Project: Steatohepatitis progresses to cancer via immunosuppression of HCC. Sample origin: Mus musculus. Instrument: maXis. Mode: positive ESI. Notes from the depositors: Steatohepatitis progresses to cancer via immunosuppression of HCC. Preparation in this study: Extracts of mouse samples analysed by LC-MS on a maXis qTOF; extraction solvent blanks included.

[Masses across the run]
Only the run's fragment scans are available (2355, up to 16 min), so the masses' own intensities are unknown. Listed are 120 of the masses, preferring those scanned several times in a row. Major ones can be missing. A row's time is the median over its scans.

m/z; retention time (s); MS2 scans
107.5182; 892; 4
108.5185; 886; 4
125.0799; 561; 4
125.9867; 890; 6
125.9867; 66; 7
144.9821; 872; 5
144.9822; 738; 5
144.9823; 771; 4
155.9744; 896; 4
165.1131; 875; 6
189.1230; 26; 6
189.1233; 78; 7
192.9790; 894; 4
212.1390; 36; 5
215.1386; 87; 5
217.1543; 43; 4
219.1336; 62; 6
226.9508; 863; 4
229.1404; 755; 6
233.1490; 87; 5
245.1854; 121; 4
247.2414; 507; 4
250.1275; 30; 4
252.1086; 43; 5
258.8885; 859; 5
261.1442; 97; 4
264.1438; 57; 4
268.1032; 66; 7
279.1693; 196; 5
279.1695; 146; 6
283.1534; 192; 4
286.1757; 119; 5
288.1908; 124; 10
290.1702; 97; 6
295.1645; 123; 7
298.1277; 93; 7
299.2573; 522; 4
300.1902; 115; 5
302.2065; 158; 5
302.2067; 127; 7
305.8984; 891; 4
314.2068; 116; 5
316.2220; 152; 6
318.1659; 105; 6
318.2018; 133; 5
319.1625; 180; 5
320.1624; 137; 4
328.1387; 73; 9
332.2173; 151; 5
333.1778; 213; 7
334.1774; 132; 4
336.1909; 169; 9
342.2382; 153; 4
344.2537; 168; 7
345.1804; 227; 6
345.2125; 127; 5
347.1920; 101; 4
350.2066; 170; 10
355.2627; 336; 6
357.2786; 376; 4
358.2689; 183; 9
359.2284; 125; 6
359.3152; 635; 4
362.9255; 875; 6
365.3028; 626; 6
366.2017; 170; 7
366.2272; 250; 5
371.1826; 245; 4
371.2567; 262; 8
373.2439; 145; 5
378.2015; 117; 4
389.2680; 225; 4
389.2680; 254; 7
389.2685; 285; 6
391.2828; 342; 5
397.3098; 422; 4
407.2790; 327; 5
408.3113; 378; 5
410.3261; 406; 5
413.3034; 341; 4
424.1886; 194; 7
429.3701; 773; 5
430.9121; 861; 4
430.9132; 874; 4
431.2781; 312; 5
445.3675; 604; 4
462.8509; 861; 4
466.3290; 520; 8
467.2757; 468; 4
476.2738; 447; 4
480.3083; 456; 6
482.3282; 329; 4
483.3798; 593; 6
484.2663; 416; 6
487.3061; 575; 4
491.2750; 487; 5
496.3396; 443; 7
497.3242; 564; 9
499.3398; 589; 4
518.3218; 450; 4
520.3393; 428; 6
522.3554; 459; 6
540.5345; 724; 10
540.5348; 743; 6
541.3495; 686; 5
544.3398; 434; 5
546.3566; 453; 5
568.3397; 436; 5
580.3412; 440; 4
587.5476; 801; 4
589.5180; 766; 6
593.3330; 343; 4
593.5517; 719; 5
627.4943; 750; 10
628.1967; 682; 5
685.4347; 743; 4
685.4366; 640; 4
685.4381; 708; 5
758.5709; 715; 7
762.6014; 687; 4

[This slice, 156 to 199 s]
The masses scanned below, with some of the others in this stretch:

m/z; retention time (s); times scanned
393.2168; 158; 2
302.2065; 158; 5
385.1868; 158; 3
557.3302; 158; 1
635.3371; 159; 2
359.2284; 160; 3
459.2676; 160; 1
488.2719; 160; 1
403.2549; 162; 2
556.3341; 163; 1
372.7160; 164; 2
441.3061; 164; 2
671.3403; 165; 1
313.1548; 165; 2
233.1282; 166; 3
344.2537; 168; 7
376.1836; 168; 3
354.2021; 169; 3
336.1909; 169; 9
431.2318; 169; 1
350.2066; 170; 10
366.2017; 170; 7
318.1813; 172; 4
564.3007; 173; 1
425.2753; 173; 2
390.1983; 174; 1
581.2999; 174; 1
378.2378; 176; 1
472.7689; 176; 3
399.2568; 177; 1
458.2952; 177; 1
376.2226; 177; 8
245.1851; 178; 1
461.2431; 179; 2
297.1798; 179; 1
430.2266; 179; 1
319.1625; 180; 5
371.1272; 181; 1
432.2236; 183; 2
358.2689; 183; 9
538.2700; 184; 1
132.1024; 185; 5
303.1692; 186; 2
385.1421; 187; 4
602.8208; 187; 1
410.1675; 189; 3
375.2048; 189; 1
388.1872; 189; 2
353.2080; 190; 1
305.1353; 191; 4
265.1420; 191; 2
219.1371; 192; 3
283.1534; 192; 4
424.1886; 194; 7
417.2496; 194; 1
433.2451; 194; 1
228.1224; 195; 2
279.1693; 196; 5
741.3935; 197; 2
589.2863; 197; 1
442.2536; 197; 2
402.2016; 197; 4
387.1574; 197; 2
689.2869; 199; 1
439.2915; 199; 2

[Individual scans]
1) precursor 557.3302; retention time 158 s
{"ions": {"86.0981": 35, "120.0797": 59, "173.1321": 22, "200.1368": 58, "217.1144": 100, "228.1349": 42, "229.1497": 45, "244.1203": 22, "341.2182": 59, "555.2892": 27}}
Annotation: Unassigned.

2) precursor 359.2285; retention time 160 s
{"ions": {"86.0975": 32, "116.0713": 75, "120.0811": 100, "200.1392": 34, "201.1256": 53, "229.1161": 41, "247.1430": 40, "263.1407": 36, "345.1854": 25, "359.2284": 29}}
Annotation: Likely formula C16H30N4O5 ([M+H]+, ion C16H31N4O5+). (p = 0.86).
Peaks: 86.0975 = C5H12N+ | 116.0713 = C5H10NO2+ | 120.0811 = C8H10N+ | 200.1392 = C9H18N3O2+ | 263.1407 = C14H19N2O3+ | 359.2284 = C16H31N4O5+ (precursor)

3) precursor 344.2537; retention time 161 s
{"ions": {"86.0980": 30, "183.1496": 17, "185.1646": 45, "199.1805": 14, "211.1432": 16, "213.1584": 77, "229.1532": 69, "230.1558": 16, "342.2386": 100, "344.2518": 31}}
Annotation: Likely formula C17H33N3O4 ([M+H]+, ion C17H34N3O4+).

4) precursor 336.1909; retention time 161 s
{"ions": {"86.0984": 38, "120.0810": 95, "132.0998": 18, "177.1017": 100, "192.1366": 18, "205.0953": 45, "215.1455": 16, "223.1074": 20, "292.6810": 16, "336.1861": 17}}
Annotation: Likely formula C17H25N3O4 ([M+H]+, ion C17H26N3O4+).

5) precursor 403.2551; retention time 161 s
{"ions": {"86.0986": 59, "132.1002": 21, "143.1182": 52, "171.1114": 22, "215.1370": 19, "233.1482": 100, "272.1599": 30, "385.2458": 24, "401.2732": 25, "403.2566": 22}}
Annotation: Composition C18H35N4O6+; not identified further. This scan alone may not settle the call.

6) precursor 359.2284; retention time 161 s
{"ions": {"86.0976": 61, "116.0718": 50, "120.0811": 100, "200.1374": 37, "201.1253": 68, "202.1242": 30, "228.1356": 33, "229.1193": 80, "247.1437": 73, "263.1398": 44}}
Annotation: Likely formula C16H30N4O5 ([M+H]+, ion C16H31N4O5+). This scan alone may not settle the call. (p = 0.90).
Peaks: 86.0976 = C5H12N+ | 116.0718 = C5H10NO2+ | 120.0811 = C8H10N+ | 202.1242 = C13H16NO+ | 228.1356 = C10H18N3O3+ | 229.1193 = C10H17N2O4+ | 247.1437 = C14H19N2O2+ | 263.1398 = C14H19N2O3+

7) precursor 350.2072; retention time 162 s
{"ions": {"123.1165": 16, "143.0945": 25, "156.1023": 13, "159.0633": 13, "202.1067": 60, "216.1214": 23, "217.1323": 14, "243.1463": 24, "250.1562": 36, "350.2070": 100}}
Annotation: Likely formula C18H27N3O4 ([M+H]+, ion C18H28N3O4+). This scan alone may not settle the call. (p = 0.71).
Peaks: 123.1165 = C9H15+ | 156.1023 = C8H14NO2+ | 250.1562 = C13H20N3O2+ | 350.2070 = C18H28N3O4+ (precursor)
Possible structures for C18H27N3O4 [M+H]+ (probability): Leu-Ala-Phe, CC(C)CC(N)C(=O)NC(C)C(=O)NC(Cc1ccccc1)C(=O)O (0.10) | Ala-Leu-Phe, CC(C)CC(NC(=O)C(C)N)C(=O)NC(Cc1ccccc1)C(=O)O (0.09) | Ile-Ala-Phe, CCC(C)C(N)C(=O)NC(C)C(=O)NC(Cc1ccccc1)C(=O)O (0.07) | Ala-Ile-Phe, CCC(C)C(NC(=O)C(C)N)C(=O)NC(Cc1ccccc1)C(=O)O (0.05) | something else (0.69)

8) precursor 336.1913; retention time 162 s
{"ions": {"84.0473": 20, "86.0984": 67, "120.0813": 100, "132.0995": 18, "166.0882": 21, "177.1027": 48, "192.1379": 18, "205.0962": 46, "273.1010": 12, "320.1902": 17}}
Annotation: Likely formula C17H25N3O4 ([M+H]+, ion C17H26N3O4+).

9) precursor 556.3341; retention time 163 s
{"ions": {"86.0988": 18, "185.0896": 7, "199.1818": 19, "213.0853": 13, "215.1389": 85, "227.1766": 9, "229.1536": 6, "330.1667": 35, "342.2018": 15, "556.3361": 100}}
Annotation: Likely formula C26H45N5O8 ([M+H]+, ion C26H46N5O8+). (p = 0.95). Class: Polypeptides.
Peaks: 199.1818 = C11H23N2O+ | 215.1389 = C10H19N2O3+ | 227.1766 = C12H23N2O2+ | 330.1667 = C14H24N3O6+ | 342.2018 = C16H28N3O5+ | 556.3361 = C26H46N5O8+ (precursor)
Possible structures for C26H45N5O8 [M+H]+ (probability): CCC(C)C(N)C(=O)NC(C(=O)NC(CC(=O)O)C(=O)N1CCCC1C(=O)NC(C(=O)O)C(C)C)C(C)CC (in silico) (0.07) | CCC(C)C(NC(=O)C(N)CC(C)C)C(=O)NC(CC(=O)O)C(=O)N1CCCC1C(=O)NC(C(=O)O)C(C)C (in silico) (0.04) | CC(C)CC(N)C(=O)NC(CC(C)C)C(=O)NC(CC(=O)O)C(=O)N1CCCC1C(=O)NC(C(=O)O)C(C)C (in silico) (0.03) | something else (0.86)

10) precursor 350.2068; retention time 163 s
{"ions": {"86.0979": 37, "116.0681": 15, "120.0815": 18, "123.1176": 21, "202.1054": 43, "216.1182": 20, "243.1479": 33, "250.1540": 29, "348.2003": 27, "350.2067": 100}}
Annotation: Ion formula probably C18H28N3O4+. This scan alone may not settle the call.

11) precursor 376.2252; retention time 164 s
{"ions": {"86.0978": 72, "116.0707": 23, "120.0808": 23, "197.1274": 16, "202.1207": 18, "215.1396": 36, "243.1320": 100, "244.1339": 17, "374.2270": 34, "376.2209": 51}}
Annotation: Small ions: 120.0808 C8H10N+, 116.0707 C5H10NO2+.

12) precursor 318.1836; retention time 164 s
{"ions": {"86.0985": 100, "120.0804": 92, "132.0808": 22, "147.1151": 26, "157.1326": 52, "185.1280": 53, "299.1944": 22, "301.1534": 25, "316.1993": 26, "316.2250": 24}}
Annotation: Small ions: 132.0808 C9H10N+, 120.0804 C8H10N+.

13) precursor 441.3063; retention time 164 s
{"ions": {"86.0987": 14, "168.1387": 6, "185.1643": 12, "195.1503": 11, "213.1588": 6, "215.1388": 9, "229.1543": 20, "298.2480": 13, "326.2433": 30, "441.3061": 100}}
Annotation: Likely formula C22H40N4O5 ([M+H]+, ion C22H41N4O5+). (p = 0.89).
Peaks: 168.1387 = C10H18NO+ | 185.1643 = C10H21N2O+ | 195.1503 = C11H19N2O+ | 215.1388 = C10H19N2O3+ | 229.1543 = C11H21N2O3+ | 298.2480 = C16H32N3O2+ | 326.2433 = C17H32N3O3+ | 441.3061 = C22H41N4O5+ (precursor)

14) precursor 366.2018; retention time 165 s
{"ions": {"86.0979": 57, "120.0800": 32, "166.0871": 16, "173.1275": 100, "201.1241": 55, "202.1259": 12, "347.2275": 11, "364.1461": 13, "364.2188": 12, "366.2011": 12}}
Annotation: Likely formula C18H27N3O5 ([M+H]+, ion C18H28N3O5+).

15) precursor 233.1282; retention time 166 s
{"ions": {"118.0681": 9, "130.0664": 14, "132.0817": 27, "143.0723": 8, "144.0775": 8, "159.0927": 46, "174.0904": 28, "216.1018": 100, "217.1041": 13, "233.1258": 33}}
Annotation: [M+H]+ of C13H16N2O2; best candidate, uncertain: Tryptophan ethyl ester, CCOC(=O)C(N)Cc1c[nH]c2ccccc12. (p = 0.61). Class: Carboxylic acids and derivatives. This scan alone may not settle the call.
Peaks: 130.0664 = C9H8N+ | 132.0817 = C9H10N+ | 159.0927 = C10H11N2+ | 216.1018 = C13H14NO2+
Possible structures for C13H16N2O2 [M+H]+ (probability): Tryptophan ethyl ester, CCOC(=O)C(N)Cc1c[nH]c2ccccc12 (0.61) | something else (0.39)

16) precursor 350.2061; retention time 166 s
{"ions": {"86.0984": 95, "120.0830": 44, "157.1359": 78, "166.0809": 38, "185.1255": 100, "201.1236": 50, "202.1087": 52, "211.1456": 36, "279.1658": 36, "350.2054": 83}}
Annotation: No annotation.

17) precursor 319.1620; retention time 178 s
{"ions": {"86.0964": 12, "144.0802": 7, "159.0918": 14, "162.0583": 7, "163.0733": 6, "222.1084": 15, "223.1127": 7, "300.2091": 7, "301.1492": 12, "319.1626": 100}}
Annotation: Ion formula probably C15H24N2NaO4+. This ion alone may not settle the call.

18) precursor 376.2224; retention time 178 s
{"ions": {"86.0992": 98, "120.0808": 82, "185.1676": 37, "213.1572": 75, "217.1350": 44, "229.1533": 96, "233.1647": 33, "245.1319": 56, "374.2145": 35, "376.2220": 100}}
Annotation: Ion formula probably C20H30N3O4+.

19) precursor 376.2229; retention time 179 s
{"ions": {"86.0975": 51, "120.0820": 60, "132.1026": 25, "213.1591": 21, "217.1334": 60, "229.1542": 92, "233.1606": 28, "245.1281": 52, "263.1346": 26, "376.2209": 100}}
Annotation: Small ions: 132.1026 C6H14NO2+, 120.0820 C8H10N+, 86.0975 C5H12N+. Candidate ion formulas, none certain: C20H30N3O4+ 0.17.

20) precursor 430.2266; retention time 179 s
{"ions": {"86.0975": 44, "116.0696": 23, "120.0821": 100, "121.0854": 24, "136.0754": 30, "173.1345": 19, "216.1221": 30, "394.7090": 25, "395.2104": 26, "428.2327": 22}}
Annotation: Small ions: 120.0821 C8H10N+, 86.0975 C5H12N+.

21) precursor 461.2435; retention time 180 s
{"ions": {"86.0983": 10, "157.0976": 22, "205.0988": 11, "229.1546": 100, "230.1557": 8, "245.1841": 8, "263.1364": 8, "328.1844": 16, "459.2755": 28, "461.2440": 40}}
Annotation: Likely formula C20H36N4O6S ([M+H]+, ion C20H37N4O6S+). (p = 0.85). Class: Carboxylic acids and derivatives. This scan alone may not settle the call.
Peaks: 157.0976 = C7H13N2O2+ | 205.0988 = C11H13N2O2+ | 229.1546 = C11H21N2O3+ | 263.1364 = C9H19N4O5+ | 328.1844 = C19H26N3S+ | 461.2440 = C20H37N4O6S+ (precursor)
Possible structures for C20H36N4O6S [M+H]+ (probability): CCC(C)C(NC(=O)C1CCCN1C(=O)C(CCSC)NC(=O)C(N)C(C)O)C(=O)O (in silico) (0.10) | CSCCC(NC(=O)C(N)C(C)O)C(=O)N1CCCC1C(=O)NC(CC(C)C)C(=O)O (in silico) (0.05) | something else (0.85)

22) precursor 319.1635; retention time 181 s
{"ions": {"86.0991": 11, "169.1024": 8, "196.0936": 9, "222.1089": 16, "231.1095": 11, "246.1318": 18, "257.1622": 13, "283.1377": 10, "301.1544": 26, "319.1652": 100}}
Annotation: Ion formula probably C17H23N2O4+. This scan alone may not settle the call.

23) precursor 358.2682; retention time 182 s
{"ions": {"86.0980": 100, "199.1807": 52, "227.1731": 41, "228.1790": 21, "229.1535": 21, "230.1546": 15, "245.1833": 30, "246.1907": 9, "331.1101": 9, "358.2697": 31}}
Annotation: Composition C18H36N3O4+; not identified further. This scan alone may not settle the call.

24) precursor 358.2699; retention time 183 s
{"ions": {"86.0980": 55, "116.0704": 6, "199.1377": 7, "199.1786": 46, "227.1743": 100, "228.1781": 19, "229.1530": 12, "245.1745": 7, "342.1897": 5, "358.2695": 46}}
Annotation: Composition C18H36N3O4+; not identified further. This scan alone may not settle the call.

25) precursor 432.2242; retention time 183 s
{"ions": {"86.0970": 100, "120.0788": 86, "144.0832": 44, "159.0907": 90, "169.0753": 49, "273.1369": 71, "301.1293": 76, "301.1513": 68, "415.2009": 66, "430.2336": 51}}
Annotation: Ion formula probably C21H30N5O5+. (p = 0.58).
Peaks: 86.0970 = C5H12N+ | 301.1293 = C15H17N4O3+ | 301.1513 = C12H21N4O5+ | 415.2009 = C21H27N4O5+

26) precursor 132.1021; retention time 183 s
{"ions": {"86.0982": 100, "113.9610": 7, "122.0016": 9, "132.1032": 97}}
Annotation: Composition C6H14NO2+; not identified further.

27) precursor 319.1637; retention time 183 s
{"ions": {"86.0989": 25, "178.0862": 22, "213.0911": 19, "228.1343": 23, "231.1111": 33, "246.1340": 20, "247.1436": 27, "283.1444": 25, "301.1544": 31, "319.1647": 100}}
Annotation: Ion formula probably C17H23N2O4+. This scan alone may not settle the call.

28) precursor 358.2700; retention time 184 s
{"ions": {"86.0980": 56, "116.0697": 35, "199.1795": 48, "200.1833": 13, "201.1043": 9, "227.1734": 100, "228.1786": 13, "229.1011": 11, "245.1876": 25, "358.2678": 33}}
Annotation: Composition C18H36N3O4+; not identified further. This scan alone may not settle the call.

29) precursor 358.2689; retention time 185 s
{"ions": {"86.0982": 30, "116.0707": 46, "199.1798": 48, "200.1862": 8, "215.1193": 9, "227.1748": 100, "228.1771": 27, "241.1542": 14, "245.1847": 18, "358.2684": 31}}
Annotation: Composition C18H36N3O4+; not identified further. This scan alone may not settle the call. (p = 0.94).
Peaks: 116.0707 = C5H10NO2+ | 227.1748 = C12H23N2O2+ | 241.1542 = C12H21N2O3+ | 358.2684 = C18H36N3O4+ (precursor)
Possible structures for C18H35N3O4 [M+H]+ (probability): Leu-leu-leu, CC(C)CC(N)C(=O)NC(CC(C)C)C(=O)NC(CC(C)C)C(=O)O (0.15) | Ile-Ile-Ile, CCC(C)C(N)C(=O)NC(C(=O)NC(C(=O)O)C(C)CC)C(C)CC (0.09) | Leu-Ile-Ile, CCC(C)C(NC(=O)C(NC(=O)C(N)CC(C)C)C(C)CC)C(=O)O (0.05) | Leu-Leu-Ile, CCC(C)C(NC(=O)C(CC(C)C)NC(=O)C(N)CC(C)C)C(=O)O (0.05) | Leu-Ile-Leu, CCC(C)C(NC(=O)C(N)CC(C)C)C(=O)NC(CC(C)C)C(=O)O (0.04) | something else (0.62)

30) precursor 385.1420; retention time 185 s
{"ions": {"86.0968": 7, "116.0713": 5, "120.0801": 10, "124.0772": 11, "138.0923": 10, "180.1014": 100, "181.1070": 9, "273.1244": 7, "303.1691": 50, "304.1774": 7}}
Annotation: Small ions: 138.0923 C8H12NO+, 116.0713 C5H10NO2+, 86.0968 C5H12N+. Candidate ion formulas, none certain: C17H25N2O6S+ 0.09.

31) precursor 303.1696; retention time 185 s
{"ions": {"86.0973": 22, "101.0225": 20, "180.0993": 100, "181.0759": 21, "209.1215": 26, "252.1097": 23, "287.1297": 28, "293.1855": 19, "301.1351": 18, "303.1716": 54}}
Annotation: Ion formula probably C17H23N2O3+. This scan alone may not settle the call. Much of the strong signal is not assigned to this ion.

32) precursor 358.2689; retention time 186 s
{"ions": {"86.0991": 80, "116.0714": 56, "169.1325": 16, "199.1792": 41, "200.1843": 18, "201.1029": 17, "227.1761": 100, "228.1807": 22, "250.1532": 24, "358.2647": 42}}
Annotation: Ion formula probably C18H36N3O4+.

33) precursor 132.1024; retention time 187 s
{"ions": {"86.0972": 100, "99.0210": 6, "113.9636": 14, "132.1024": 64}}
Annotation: Likely formula C6H13NO2 ([M+H]+, ion C6H14NO2+). (p = 0.83). Class: Carboxylic acids and derivatives.
Peaks: 86.0972 = C5H12N+ | 132.1024 = C6H14NO2+ (precursor)

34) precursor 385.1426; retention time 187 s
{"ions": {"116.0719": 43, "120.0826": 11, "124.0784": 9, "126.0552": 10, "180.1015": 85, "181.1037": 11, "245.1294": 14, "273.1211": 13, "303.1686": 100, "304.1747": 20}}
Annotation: Small ions: 116.0719 C5H10NO2+.

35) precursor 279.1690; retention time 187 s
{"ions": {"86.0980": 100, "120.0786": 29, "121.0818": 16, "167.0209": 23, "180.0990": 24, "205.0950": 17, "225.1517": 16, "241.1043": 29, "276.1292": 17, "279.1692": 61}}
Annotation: Ion formula probably C15H23N2O3+. Much of the strong signal is not assigned to this ion.

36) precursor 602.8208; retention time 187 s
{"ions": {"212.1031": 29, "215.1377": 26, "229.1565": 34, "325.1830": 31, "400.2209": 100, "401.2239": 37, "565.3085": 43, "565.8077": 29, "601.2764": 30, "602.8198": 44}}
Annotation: No annotation.

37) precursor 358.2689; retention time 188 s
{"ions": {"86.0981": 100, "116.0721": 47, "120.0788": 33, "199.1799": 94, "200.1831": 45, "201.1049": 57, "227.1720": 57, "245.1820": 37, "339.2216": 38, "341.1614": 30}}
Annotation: Composition C18H36N3O4+; not identified further. This scan alone may not settle the call. Much of the strong signal is not assigned to this ion.

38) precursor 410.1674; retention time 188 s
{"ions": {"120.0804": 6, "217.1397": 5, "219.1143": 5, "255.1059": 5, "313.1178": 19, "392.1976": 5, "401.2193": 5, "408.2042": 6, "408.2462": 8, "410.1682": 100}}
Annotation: Likely formula C20H25N3O5 ([M+Na]+, ion C20H25N3NaO5+). (p = 0.93). Class: Carboxylic acids and derivatives. This ion alone may not settle the call.
Peaks: 120.0804 = C8H10N+ | 255.1059 = C19H13N+• | 410.1682 = C20H25N3NaO5+ (precursor)

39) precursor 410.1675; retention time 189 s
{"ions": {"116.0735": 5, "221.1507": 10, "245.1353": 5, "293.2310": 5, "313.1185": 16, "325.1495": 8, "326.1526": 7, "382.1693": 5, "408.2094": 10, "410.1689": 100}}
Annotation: Composition C20H25N3NaO5+; not identified further. This ion alone may not settle the call.

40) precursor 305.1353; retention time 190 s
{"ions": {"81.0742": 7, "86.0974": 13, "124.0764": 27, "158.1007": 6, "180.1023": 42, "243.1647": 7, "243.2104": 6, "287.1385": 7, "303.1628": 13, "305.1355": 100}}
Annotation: Small ions: 124.0764 C7H10NO+, 86.0974 C5H12N+.

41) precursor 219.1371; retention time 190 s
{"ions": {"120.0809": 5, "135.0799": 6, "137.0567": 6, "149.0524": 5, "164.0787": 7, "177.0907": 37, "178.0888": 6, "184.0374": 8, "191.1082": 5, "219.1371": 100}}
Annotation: Mass differences fit C3H6 to 177.0907. Candidate ion formulas, none certain: C14H19O2+ 0.41.

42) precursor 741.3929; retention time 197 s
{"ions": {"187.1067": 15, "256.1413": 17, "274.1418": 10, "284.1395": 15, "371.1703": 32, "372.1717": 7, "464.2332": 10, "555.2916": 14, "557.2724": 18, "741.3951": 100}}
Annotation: Likely formula C36H52N8O9 ([M+H]+, ion C36H53N8O9+). (p = 0.93). Class: Polypeptides.
Peaks: 284.1395 = C16H18N3O2+ | 464.2332 = C25H30N5O4+ | 741.3951 = C36H53N8O9+ (precursor)

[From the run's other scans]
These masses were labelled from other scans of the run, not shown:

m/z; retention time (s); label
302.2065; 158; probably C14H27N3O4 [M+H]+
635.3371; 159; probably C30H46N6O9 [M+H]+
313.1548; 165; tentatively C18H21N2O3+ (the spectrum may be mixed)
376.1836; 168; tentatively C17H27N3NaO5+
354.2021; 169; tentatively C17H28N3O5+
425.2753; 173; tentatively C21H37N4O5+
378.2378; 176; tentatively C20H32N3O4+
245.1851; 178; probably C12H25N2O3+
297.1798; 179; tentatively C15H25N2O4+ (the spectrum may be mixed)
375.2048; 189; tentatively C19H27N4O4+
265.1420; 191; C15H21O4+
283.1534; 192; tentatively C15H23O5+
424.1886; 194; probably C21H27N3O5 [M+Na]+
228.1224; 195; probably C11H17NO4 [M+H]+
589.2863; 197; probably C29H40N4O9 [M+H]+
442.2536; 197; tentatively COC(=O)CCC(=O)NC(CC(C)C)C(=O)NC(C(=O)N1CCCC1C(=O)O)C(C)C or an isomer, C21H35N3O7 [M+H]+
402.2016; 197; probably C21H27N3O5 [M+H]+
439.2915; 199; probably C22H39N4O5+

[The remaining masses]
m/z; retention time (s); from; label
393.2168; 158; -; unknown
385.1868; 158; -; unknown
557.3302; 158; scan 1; unknown
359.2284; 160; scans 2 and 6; probably C16H30N4O5 [M+H]+
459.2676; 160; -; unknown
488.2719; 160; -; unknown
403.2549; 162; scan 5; probably C18H35N4O6+
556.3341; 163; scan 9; probably C26H45N5O8 [M+H]+
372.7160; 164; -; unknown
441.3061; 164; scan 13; probably C22H40N4O5 [M+H]+
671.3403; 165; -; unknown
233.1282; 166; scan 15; tentatively Tryptophan ethyl ester, C13H16N2O2 [M+H]+
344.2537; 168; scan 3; probably C17H33N3O4 [M+H]+
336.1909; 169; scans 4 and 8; probably C17H25N3O4 [M+H]+
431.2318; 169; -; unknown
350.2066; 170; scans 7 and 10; probably C18H27N3O4 [M+H]+
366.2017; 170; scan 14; probably C18H27N3O5 [M+H]+
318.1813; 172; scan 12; unknown
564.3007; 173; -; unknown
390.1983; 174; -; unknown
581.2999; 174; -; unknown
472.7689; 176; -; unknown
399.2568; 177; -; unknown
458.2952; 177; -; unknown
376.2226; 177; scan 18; tentatively C20H30N3O4+
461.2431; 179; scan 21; probably C20H36N4O6S [M+H]+
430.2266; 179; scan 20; unknown
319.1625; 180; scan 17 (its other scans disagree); tentatively C15H24N2NaO4+
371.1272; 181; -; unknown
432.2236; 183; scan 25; tentatively C21H30N5O5+
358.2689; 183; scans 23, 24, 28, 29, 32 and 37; probably C18H36N3O4+
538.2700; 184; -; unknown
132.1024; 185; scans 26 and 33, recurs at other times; probably C6H13NO2 [M+H]+ (perhaps background, or a peak's tail)
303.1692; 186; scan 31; tentatively C17H23N2O3+ (the spectrum may be mixed)
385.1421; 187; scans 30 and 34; unknown
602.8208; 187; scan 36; unknown
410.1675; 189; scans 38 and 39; probably C20H25N3O5 [M+Na]+
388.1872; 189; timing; probably [M+H]+ of the molecule that gives 410.1675 (C20H25N3O5)
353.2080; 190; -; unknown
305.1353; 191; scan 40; unknown
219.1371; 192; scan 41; unknown
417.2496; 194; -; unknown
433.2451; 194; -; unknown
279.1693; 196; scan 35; tentatively C15H23N2O3+ (the spectrum may be mixed)
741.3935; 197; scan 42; probably C36H52N8O9 [M+H]+
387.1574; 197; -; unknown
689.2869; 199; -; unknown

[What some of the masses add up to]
- At 189 s, 2 masses probably come from one molecule, C20H25N3O5: 410.1675 [M+Na]+ and 388.1872 [M+H]+.